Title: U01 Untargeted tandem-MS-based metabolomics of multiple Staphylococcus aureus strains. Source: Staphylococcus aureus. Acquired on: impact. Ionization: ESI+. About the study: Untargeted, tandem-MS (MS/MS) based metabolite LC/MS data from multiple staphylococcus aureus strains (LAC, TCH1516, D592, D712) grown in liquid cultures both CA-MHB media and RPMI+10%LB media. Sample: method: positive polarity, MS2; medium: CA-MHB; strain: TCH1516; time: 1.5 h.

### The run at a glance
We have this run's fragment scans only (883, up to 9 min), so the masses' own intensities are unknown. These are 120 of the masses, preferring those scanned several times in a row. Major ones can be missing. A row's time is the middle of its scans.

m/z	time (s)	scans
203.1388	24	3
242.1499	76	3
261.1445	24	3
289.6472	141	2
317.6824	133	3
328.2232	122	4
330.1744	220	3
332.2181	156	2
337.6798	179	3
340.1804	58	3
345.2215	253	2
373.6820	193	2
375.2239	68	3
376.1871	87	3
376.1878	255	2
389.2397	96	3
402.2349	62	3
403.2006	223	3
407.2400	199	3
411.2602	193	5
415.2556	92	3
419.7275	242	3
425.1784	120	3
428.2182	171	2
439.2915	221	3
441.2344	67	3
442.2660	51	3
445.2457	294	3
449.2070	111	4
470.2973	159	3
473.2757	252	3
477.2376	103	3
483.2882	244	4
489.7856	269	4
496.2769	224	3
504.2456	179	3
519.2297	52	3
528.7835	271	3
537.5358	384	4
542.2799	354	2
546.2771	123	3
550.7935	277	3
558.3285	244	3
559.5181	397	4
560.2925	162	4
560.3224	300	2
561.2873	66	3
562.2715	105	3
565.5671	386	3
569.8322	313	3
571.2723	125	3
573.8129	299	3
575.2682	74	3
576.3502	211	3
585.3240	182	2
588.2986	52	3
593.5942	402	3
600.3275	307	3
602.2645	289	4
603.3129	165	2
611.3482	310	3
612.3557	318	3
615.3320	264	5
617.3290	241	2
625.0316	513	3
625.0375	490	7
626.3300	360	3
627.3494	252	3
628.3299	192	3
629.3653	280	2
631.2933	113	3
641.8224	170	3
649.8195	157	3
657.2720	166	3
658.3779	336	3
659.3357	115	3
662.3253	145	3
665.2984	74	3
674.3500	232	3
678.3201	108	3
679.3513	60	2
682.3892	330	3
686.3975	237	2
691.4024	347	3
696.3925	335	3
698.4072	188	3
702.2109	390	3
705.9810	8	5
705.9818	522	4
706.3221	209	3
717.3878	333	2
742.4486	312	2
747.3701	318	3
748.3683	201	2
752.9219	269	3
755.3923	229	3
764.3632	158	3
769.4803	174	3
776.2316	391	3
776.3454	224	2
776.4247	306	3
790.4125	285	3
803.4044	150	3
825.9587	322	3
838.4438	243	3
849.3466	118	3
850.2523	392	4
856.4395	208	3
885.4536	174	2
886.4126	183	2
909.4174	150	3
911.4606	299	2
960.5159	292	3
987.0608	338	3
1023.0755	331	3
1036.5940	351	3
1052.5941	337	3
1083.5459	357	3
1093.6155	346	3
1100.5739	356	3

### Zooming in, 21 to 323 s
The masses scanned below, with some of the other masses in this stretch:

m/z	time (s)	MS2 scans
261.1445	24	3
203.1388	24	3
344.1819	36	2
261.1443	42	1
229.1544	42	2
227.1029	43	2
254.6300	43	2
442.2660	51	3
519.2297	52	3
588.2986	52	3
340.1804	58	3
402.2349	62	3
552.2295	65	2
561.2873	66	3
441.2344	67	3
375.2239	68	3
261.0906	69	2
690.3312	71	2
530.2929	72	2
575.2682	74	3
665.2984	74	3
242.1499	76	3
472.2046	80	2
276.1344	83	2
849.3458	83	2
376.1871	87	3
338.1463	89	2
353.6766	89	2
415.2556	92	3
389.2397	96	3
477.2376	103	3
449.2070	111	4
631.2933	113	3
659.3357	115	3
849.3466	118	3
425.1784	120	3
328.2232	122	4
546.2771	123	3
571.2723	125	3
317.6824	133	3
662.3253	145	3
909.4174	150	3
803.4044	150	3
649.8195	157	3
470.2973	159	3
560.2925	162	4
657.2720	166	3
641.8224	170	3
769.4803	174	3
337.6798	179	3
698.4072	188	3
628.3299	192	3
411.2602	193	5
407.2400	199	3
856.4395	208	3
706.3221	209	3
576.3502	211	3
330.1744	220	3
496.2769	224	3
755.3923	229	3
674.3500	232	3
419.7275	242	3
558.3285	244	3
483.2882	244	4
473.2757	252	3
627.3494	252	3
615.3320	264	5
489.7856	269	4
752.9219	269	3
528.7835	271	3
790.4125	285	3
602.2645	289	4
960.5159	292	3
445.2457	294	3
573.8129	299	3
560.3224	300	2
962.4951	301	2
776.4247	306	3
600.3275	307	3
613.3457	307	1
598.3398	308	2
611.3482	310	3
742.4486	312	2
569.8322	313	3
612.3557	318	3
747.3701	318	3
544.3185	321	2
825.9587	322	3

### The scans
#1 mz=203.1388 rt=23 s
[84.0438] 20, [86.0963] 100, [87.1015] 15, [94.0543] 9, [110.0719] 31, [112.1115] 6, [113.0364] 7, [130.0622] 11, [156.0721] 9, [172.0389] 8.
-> C9H19N2O3+; most likely C9H18N2O3 as [M+H]+. No structure assigned. Likely class: Carboxylic acids and derivatives.
Chance of each structure for C9H18N2O3 [M+H]+:
0.39 Leu-ala, CC(C)CC(N)C(=O)NC(C)C(=O)O
0.05 Ala-Ile, CCC(C)C(NC(=O)C(C)N)C(=O)O
0.56 other
Assigned peaks:
84.0438: C4H6NO+ (C5H13NO2 lost)
86.0963: C5H12N+ (C4H7NO3 lost)
112.1115: C7H14N+ (C2H5NO3 lost)

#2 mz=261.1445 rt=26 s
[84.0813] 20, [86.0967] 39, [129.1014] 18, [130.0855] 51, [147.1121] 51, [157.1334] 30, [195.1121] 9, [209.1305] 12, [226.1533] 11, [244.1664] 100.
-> C11H21N2O5+; most likely C11H20N2O5 as [M+H]+. No structure assigned. Likely class: Carboxylic acids and derivatives.
Assigned peaks:
84.0813: C5H10N+ (C6H11NO5 lost)
86.0967: C5H12N+ (C6H9NO5 lost)
129.1014: C6H13N2O+ (C5H8O4 lost)
130.0855: C6H12NO2+ (C5H9NO3 lost)
147.1121: C6H15N2O2+ (C5H6O3 lost)
157.1334: C8H17N2O+ (C3H4O4 lost)
195.1121: C10H15N2O2+

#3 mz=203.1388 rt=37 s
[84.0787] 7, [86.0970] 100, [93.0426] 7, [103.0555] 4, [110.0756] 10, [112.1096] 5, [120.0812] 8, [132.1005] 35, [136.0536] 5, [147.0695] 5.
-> C9H19N2O3+; most likely C9H18N2O3 as [M+H]+. No structure assigned. Likely class: Carboxylic acids and derivatives. A better scan would help confirm this.
Chance of each structure for C9H18N2O3 [M+H]+:
0.23 Ala-Leu, CC(C)CC(NC(=O)C(C)N)C(=O)O
0.14 H-Beta-Ala-Leu-OH, CC(C)CC(NC(=O)CCN)C(=O)O
0.14 Ala-Ile, CCC(C)C(NC(=O)C(C)N)C(=O)O
0.49 other
Assigned peaks:
86.0970: C5H12N+ (C4H7NO3 lost)
120.0812: C8H10N+
132.1005: C6H14NO2+ (C3H5NO lost)

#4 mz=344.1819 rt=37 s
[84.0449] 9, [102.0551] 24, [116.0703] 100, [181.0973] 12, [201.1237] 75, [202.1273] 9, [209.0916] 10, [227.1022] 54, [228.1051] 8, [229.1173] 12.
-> Tentatively Glu-Val-Pro, CC(C)C(NC(=O)C(N)CCC(=O)O)C(=O)N1CCCC1C(=O)O or a related isomer (C15H25N3O6, [M+H]+). Likely class: Carboxylic acids and derivatives.
Assigned peaks:
84.0449: C4H6NO+
102.0551: C4H8NO2+
116.0703: C5H10NO2+
181.0973: C9H13N2O2+ (C6H13NO4 lost)
201.1237: C9H17N2O3+ (C6H9NO3 lost)
209.0916: C10H13N2O3+ (C5H13NO3 lost)
227.1022: C10H15N2O4+ (C5H11NO2 lost)
229.1173: C10H17N2O4+ (C5H9NO2 lost)

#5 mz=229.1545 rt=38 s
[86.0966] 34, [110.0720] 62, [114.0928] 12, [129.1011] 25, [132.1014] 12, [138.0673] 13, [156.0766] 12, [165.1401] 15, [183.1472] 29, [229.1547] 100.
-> Ion formula probably C11H21N2O3+. Likely class: Carboxylic acids and derivatives.
Assigned peaks:
86.0966: C5H12N+ (C6H9NO3 lost)
129.1011: C6H13N2O+ (C5H8O2 lost)
132.1014: C6H14NO2+ (C5H7NO lost)
183.1472: C10H19N2O+ (CH2O2 lost)
229.1547: C11H21N2O3+ precursor

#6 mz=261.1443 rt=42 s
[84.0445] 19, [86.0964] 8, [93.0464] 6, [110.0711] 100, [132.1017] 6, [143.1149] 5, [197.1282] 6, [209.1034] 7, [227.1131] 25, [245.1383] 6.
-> C11H21N2O5+; most likely C11H20N2O5 as [M+H]+. No structure assigned. Likely class: Carboxylic acids and derivatives. A better scan would help confirm this.
Chance of each structure for C11H20N2O5 [M+H]+:
0.35 Glu-Leu, CC(C)CC(NC(=O)C(N)CCC(=O)O)C(=O)O
0.10 glutamylisoleucine, CCC(C)C(NC(=O)C(N)CCC(=O)O)C(=O)O
0.55 other
Assigned peaks:
84.0445: C4H6NO+ (C7H15NO4 lost)
86.0964: C5H12N+ (C6H9NO5 lost)
132.1017: C6H14NO2+ (C5H7NO3 lost)
197.1282: C10H17N2O2+ (CH2O2 + H2O lost)

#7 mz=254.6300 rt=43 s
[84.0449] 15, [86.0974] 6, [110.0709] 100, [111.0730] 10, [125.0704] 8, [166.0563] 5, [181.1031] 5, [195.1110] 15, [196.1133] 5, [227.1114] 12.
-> Formula: undetermined. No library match.

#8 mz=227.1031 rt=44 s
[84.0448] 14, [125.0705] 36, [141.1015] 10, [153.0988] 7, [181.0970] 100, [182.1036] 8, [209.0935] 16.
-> Tentatively Cyclo(Pro-Glu), O=C(O)CCC1NC(=O)C2CCCN2C1=O or a related isomer (C10H14N2O4, [M+H]+). Likely class: Carboxylic acids and derivatives.
Assigned peaks:
84.0448: C4H6NO+ (C6H9NO3 lost)
125.0705: C6H9N2O+ (C4H6O3 lost)
141.1015: C7H13N2O+ (C3H2O3 lost)
181.0970: C9H13N2O2+ (CH2O2 lost)

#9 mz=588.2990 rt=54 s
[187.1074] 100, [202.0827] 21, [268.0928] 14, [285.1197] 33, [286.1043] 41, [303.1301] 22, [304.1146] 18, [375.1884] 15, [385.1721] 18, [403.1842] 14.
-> Ion formula probably C24H42N7O10+.
Assigned peaks:
187.1074: C8H15N2O3+
403.1842: C21H27N2O6+

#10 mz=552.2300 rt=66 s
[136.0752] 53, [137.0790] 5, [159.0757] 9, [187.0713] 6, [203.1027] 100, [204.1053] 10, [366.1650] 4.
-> Tentatively CC(NC(=O)C(N)CC(=O)O)C(=O)NC(Cc1ccc(O)cc1)C(=O)N1CCCC1C(=O)NC(CO)C(=O)O or a related isomer (C24H33N5O10, [M+H]+). Likely class: Polypeptides.
Assigned peaks:
136.0752: C8H10NO+
159.0757: C6H11N2O3+
187.0713: C7H11N2O4+
203.1027: C8H15N2O4+

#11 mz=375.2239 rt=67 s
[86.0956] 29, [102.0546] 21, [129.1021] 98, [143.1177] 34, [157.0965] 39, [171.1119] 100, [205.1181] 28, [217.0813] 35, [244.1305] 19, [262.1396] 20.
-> C16H31N4O6+; most likely C16H30N4O6 as [M+H]+. No structure assigned.
Assigned peaks:
86.0956: C5H12N+
102.0546: C4H8NO2+
129.1021: C6H13N2O+
143.1177: C7H15N2O+
157.0965: C7H13N2O2+
171.1119: C8H15N2O2+
205.1181: C8H17N2O4+ (C8H14N2O2 lost)
217.0813: C8H13N2O5+ (C8H18N2O lost)
262.1396: C10H20N3O5+ (C6H11NO lost)

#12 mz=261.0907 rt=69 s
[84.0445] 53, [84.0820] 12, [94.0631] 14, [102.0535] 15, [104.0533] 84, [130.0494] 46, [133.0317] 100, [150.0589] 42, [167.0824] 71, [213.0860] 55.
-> C10H17N2O4S+; most likely C10H16N2O4S as [M+H]+. No structure assigned. Likely class: Carboxylic acids and derivatives.
Chance of each structure for C10H16N2O4S [M+H]+:
0.37 PyroGlu-Met, CSCCC(NC(=O)C1CCC(=O)N1)C(=O)O
0.63 other
Assigned peaks:
84.0445: C4H6NO+ (C6H11NO3S lost)
102.0535: C4H8NO2+ (C6H9NO2S lost)
104.0533: C4H10NS+ (C6H7NO4 lost)
130.0494: C5H8NO3+ (C5H9NOS lost)
133.0317: C5H9O2S+ (C5H8N2O2 lost)
150.0589: C5H12NO2S+ (C5H5NO2 lost)
213.0860: C9H13N2O4+ (CH4S lost)

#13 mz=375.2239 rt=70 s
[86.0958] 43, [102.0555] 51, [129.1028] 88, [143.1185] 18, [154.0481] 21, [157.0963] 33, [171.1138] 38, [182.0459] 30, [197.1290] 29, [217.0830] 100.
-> C16H31N4O6+; most likely C16H30N4O6 as [M+H]+. No structure assigned.
Assigned peaks:
86.0958: C5H12N+
102.0555: C4H8NO2+
129.1028: C6H13N2O+
143.1185: C7H15N2O+
157.0963: C7H13N2O2+
197.1290: C10H17N2O2+ (C6H14N2O4 lost)
217.0830: C13H13O3+

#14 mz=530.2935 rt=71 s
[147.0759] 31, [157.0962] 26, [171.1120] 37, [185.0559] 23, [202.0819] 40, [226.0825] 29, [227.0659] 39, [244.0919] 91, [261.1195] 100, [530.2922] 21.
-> Tentatively CCC(C)C(N)C(=O)NCC(=O)NC(C(=O)NC(CC(N)=O)C(=O)NC(CCC(N)=O)C(=O)O)C(C)C or a related isomer (C22H39N7O8, [M+H]+). Likely class: Polypeptides.
Chance of each structure for C22H39N7O8 [M+H]+:
0.14 CCC(C)C(N)C(=O)NCC(=O)NC(C(=O)NC(CC(N)=O)C(=O)NC(CCC(N)=O)C(=O)O)C(C)C
0.03 CC(C)CC(N)C(=O)NCC(=O)NC(C(=O)NC(CC(N)=O)C(=O)NC(CCC(N)=O)C(=O)O)C(C)C (in silico)
0.83 other
Assigned peaks:
147.0759: C5H11N2O3+
157.0962: C7H13N2O2+
171.1120: C8H15N2O2+
530.2922: C22H40N7O8+ precursor

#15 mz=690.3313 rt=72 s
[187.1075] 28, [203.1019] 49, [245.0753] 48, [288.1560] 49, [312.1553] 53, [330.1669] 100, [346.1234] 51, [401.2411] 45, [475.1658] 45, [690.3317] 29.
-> C28H48N7O13+; most likely C28H47N7O13 as [M+H]+. No structure assigned.
Assigned peaks:
187.1075: C8H15N2O3+
401.2411: C23H33N2O4+
475.1658: C18H27N4O11+
690.3317: C28H48N7O13+ precursor

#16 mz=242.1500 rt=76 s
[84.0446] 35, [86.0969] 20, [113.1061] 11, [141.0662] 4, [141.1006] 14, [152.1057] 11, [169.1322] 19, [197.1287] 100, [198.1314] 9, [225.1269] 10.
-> Tentatively CC(C)CC1NC(=O)C(CCC(N)=O)NC1=O or a related isomer (C11H19N3O3, [M+H]+). Likely class: Carboxylic acids and derivatives.
Assigned peaks:
84.0446: C4H6NO+ (C7H14N2O2 lost)
86.0969: C5H12N+ (C6H8N2O3 lost)
113.1061: C6H13N2+ (C5H7NO3 lost)
141.0662: C6H9N2O2+ (C5H11NO lost)
141.1006: C7H13N2O+ (C4H7NO2 lost)
152.1057: C9H14NO+ (C2H6N2O2 lost)
169.1322: C9H17N2O+ (C2H3NO2 lost)
197.1287: C10H17N2O2+ (CH3NO lost)

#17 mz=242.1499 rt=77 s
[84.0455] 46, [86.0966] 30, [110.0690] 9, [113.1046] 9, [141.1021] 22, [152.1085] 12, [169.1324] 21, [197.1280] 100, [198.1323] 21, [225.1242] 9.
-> C11H20N3O3+; most likely C11H19N3O3 as [M+H]+. No structure assigned. Likely class: Carboxylic acids and derivatives. A better scan would help confirm this.
Chance of each structure for C11H19N3O3 [M+H]+:
0.30 CC(C)CC1NC(=O)C(CCC(N)=O)NC1=O
0.70 other
Assigned peaks:
86.0966: C5H12N+ (C6H8N2O3 lost)
141.1021: C7H13N2O+ (C4H7NO2 lost)
169.1324: C9H17N2O+ (C2H3NO2 lost)
197.1280: C10H17N2O2+ (CH3NO lost)
225.1242: C11H17N2O3+ (NH3 lost)

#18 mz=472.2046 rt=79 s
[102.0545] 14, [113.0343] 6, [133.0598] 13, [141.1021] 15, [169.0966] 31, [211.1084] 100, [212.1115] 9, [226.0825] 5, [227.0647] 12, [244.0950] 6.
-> Ion formula probably C19H30N5O9+.
Assigned peaks:
102.0545: C4H8NO2+
113.0343: C4H5N2O2+
133.0598: C4H9N2O3+
141.1021: C7H13N2O+
169.0966: C8H13N2O2+
211.1084: C10H15N2O3+
227.0647: C9H11N2O5+
244.0950: C14H14NO3+

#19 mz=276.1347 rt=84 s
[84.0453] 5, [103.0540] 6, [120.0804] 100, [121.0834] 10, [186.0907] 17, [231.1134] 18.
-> Tentatively Cyclo(S-Phe-S-Gln), NC(=O)CCC1NC(=O)C(Cc2ccccc2)NC1=O or a related isomer (C14H17N3O3, [M+H]+). Likely class: Carboxylic acids and derivatives.
Assigned peaks:
84.0453: C4H6NO+ (C10H12N2O2 lost)
103.0540: C8H7+ (C6H11N3O3 lost)
120.0804: C8H10N+ (C6H8N2O3 lost)
186.0907: C12H12NO+ (C2H6N2O2 lost)
231.1134: C13H15N2O2+ (CH3NO lost)

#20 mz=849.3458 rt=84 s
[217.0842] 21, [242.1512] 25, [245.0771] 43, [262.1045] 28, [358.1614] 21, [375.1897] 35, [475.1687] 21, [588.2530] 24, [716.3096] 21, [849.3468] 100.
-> Ion formula probably C33H53N8O18+.
Assigned peaks:
217.0842: C13H13O3+
849.3468: C33H53N8O18+ precursor

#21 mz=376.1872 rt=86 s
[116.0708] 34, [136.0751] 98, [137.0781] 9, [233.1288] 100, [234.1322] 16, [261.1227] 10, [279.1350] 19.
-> Tentatively Pro-Tyr-Pro, O=C(NC(Cc1ccc(O)cc1)C(=O)N1CCCC1C(=O)O)C1CCCN1 or a related isomer (C19H25N3O5, [M+H]+). Likely class: Polypeptides.
Assigned peaks:
116.0708: C5H10NO2+
136.0751: C8H10NO+
233.1288: C13H17N2O2+ (C6H9NO3 lost)
261.1227: C14H17N2O3+ (C5H9NO2 lost)

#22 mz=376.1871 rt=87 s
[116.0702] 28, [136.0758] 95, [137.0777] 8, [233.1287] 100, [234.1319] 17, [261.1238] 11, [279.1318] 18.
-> Tentatively Pro-Tyr-Pro, O=C(NC(Cc1ccc(O)cc1)C(=O)N1CCCC1C(=O)O)C1CCCN1 or a related isomer (C19H25N3O5, [M+H]+). Likely class: Polypeptides.
Assigned peaks:
116.0702: C5H10NO2+
136.0758: C8H10NO+
233.1287: C13H17N2O2+ (C6H9NO3 lost)
261.1238: C14H17N2O3+ (C5H9NO2 lost)
279.1318: C14H19N2O4+ (C5H7NO lost)

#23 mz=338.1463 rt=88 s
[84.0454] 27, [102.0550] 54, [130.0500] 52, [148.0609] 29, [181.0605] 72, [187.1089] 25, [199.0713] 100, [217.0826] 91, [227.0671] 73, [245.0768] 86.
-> By mass alone: 102.0550 C4H8NO2+. Formula: undetermined. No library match.

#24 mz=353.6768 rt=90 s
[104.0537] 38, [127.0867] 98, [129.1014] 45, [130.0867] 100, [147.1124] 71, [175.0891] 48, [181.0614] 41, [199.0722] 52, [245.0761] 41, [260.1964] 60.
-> By mass alone: 130.0867 C6H12NO2+. Formula: undetermined. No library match.

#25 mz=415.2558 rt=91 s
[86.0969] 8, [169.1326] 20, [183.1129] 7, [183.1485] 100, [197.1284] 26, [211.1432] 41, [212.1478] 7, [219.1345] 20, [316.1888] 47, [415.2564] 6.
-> C19H35N4O6+; most likely C19H34N4O6 as [M+H]+. No structure assigned. Likely class: Polypeptides.
Assigned peaks:
86.0969: C5H12N+
169.1326: C9H17N2O+
183.1129: C9H15N2O2+
183.1485: C10H19N2O+
197.1284: C10H17N2O2+
211.1432: C11H19N2O2+
219.1345: C9H19N2O4+ (C10H16N2O2 lost)
415.2564: C19H35N4O6+ precursor

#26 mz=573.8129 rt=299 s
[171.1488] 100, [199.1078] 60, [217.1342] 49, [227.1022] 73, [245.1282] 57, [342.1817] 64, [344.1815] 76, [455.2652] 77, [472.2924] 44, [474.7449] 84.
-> Formula: undetermined. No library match.

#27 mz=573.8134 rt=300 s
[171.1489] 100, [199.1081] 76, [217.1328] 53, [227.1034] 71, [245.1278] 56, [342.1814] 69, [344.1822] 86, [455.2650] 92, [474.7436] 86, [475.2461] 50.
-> Formula: undetermined. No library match.

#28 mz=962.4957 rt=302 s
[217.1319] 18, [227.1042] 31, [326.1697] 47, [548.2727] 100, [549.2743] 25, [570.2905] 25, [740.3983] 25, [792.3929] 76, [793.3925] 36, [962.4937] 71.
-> C48H68N9O12+; most likely C48H67N9O12 as [M+H]+. No structure assigned. Likely class: Carboxylic acids and derivatives.
Chance of each structure for C48H67N9O12 [M+H]+:
0.14 CC(NC(=O)C(N)C(C)C)C(=O)N1CCCC1C(=O)NC(Cc1ccccc1)C(=O)N1CCCC1C(=O)NC(CCC(=O)O)C(=O)NC(C(=O)NC(Cc1ccccc1)C(=O)NCC(=O)O)C(C)C (in silico)
0.86 other
Assigned peaks:
217.1319: C13H17N2O+
962.4937: C48H68N9O12+ precursor

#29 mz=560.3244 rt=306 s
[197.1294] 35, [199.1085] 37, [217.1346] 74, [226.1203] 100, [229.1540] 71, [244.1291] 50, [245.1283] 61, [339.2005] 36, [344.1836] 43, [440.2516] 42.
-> Formula: undetermined. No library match.

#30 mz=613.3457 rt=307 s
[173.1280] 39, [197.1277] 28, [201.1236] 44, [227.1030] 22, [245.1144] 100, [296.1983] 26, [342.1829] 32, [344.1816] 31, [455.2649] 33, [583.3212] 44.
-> Ion formula probably C29H49N4O10+.
Assigned peaks:
173.1280: C8H17N2O2+
197.1277: C10H17N2O2+
201.1236: C9H17N2O3+
227.1030: C10H15N2O4+
296.1983: C20H26NO+
342.1829: C12H28N3O8+

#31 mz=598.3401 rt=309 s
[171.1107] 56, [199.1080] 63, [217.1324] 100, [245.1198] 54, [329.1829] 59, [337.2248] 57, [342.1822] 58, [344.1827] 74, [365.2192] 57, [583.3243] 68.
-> Formula: undetermined. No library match.

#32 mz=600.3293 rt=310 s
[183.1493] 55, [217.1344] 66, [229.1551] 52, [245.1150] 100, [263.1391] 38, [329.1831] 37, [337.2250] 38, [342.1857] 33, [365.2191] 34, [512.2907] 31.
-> Formula: undetermined. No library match.

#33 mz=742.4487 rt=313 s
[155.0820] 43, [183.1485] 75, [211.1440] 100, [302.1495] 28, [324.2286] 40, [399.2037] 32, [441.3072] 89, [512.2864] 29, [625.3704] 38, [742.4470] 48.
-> Tentatively CCC(C)C(NC(=O)C(NC(=O)C1CCCN1C(=O)C(Cc1ccccc1)NC(=O)C1CCCN1C(=O)CN)C(C)CC)C(=O)NC(C(=O)O)C(C)C or a related isomer (C38H59N7O8, [M+H]+). Likely class: Polypeptides.
Chance of each structure for C38H59N7O8 [M+H]+:
0.42 CCC(C)C(NC(=O)C(NC(=O)C1CCCN1C(=O)C(Cc1ccccc1)NC(=O)C1CCCN1C(=O)CN)C(C)CC)C(=O)NC(C(=O)O)C(C)C
0.12 CCC(C)C(NC(=O)C1CCCN1C(=O)C(Cc1ccccc1)NC(=O)C1CCCN1C(=O)CN)C(=O)NC(CC(C)C)C(=O)NC(C(=O)O)C(C)C
0.46 other
Assigned peaks:
155.0820: C7H11N2O2+
183.1485: C10H19N2O+
211.1440: C11H19N2O2+
302.1495: C16H20N3O3+
512.2864: C27H38N5O5+
742.4470: C38H60N7O8+ precursor

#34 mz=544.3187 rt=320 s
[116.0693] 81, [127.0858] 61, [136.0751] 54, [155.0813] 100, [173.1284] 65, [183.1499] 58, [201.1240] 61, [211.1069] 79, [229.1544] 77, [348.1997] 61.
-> By mass alone: 116.0693 C5H10NO2+. Formula: undetermined. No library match.

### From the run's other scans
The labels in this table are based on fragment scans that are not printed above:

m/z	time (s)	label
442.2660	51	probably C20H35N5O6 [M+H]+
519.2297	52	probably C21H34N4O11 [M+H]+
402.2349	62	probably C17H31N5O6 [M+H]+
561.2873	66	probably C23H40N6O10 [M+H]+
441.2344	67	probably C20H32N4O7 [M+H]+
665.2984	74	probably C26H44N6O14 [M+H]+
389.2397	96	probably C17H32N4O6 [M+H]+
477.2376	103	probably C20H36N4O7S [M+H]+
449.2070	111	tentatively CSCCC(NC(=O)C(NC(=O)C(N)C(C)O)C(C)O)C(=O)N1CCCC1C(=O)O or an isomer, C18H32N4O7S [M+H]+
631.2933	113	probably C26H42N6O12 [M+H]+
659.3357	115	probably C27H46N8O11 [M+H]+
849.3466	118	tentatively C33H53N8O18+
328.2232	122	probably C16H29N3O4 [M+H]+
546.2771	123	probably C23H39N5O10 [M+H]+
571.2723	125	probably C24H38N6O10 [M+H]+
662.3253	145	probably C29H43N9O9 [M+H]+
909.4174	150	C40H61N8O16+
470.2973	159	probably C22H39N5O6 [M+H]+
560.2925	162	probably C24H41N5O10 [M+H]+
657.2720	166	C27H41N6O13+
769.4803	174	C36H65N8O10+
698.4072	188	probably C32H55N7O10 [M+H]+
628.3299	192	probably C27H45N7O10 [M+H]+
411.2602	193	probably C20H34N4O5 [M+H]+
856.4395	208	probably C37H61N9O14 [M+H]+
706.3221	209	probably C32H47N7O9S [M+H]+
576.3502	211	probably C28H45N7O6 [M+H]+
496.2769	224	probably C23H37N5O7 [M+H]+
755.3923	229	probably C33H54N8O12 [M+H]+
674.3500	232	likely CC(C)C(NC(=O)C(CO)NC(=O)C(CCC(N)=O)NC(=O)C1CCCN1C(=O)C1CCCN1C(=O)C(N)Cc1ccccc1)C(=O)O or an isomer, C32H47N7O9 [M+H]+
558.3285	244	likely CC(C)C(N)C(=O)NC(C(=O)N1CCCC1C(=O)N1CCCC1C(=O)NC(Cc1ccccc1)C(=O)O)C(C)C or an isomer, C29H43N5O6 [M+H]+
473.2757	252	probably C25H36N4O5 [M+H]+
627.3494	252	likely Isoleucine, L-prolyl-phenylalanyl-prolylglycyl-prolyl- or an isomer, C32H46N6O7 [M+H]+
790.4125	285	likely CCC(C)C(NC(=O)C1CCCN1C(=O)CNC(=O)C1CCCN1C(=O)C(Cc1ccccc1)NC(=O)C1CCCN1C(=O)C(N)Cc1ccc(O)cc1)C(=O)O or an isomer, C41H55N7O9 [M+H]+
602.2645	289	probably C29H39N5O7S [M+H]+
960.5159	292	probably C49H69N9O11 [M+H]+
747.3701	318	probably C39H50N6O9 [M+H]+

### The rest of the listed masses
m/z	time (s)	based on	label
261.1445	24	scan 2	probably C11H20N2O5 [M+H]+
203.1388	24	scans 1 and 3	probably C9H18N2O3 [M+H]+
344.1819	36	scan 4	tentatively Glu-Val-Pro or an isomer, C15H25N3O6 [M+H]+
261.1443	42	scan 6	probably C11H20N2O5 [M+H]+
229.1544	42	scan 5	tentatively C11H21N2O3+
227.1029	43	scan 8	tentatively Cyclo(Pro-Glu) or an isomer, C10H14N2O4 [M+H]+
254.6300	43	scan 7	unlabelled
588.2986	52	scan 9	tentatively C24H42N7O10+
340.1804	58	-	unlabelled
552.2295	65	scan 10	tentatively CC(NC(=O)C(N)CC(=O)O)C(=O)NC(Cc1ccc(O)cc1)C(=O)N1CCCC1C(=O)NC(CO)C(=O)O or an isomer, C24H33N5O10 [M+H]+
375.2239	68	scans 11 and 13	probably C16H30N4O6 [M+H]+
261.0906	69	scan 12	probably C10H16N2O4S [M+H]+
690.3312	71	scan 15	probably C28H47N7O13 [M+H]+
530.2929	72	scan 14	tentatively CCC(C)C(N)C(=O)NCC(=O)NC(C(=O)NC(CC(N)=O)C(=O)NC(CCC(N)=O)C(=O)O)C(C)C or an isomer, C22H39N7O8 [M+H]+
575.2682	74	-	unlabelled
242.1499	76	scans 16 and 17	tentatively CC(C)CC1NC(=O)C(CCC(N)=O)NC1=O or an isomer, C11H19N3O3 [M+H]+
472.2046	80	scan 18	tentatively C19H30N5O9+
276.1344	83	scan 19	tentatively Cyclo(S-Phe-S-Gln) or an isomer, C14H17N3O3 [M+H]+
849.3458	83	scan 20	tentatively C33H53N8O18+
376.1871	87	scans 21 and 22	tentatively Pro-Tyr-Pro or an isomer, C19H25N3O5 [M+H]+
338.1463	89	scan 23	unlabelled
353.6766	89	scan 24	unlabelled
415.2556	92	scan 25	probably C19H34N4O6 [M+H]+
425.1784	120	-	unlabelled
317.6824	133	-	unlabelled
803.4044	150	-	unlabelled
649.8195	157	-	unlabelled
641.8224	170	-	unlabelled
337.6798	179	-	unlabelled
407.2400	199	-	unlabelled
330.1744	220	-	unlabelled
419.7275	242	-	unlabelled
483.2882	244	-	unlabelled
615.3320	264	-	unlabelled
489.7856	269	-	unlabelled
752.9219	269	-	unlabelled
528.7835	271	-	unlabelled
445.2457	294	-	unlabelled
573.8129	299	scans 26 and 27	unlabelled
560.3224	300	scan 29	unlabelled
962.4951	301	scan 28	probably C48H67N9O12 [M+H]+
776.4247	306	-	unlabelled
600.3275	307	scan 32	unlabelled
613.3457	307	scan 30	tentatively C29H49N4O10+
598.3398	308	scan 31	unlabelled
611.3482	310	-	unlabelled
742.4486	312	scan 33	tentatively CCC(C)C(NC(=O)C(NC(=O)C1CCCN1C(=O)C(Cc1ccccc1)NC(=O)C1CCCN1C(=O)CN)C(C)CC)C(=O)NC(C(=O)O)C(C)C or an isomer, C38H59N7O8 [M+H]+
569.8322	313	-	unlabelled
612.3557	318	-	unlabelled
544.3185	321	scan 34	unlabelled
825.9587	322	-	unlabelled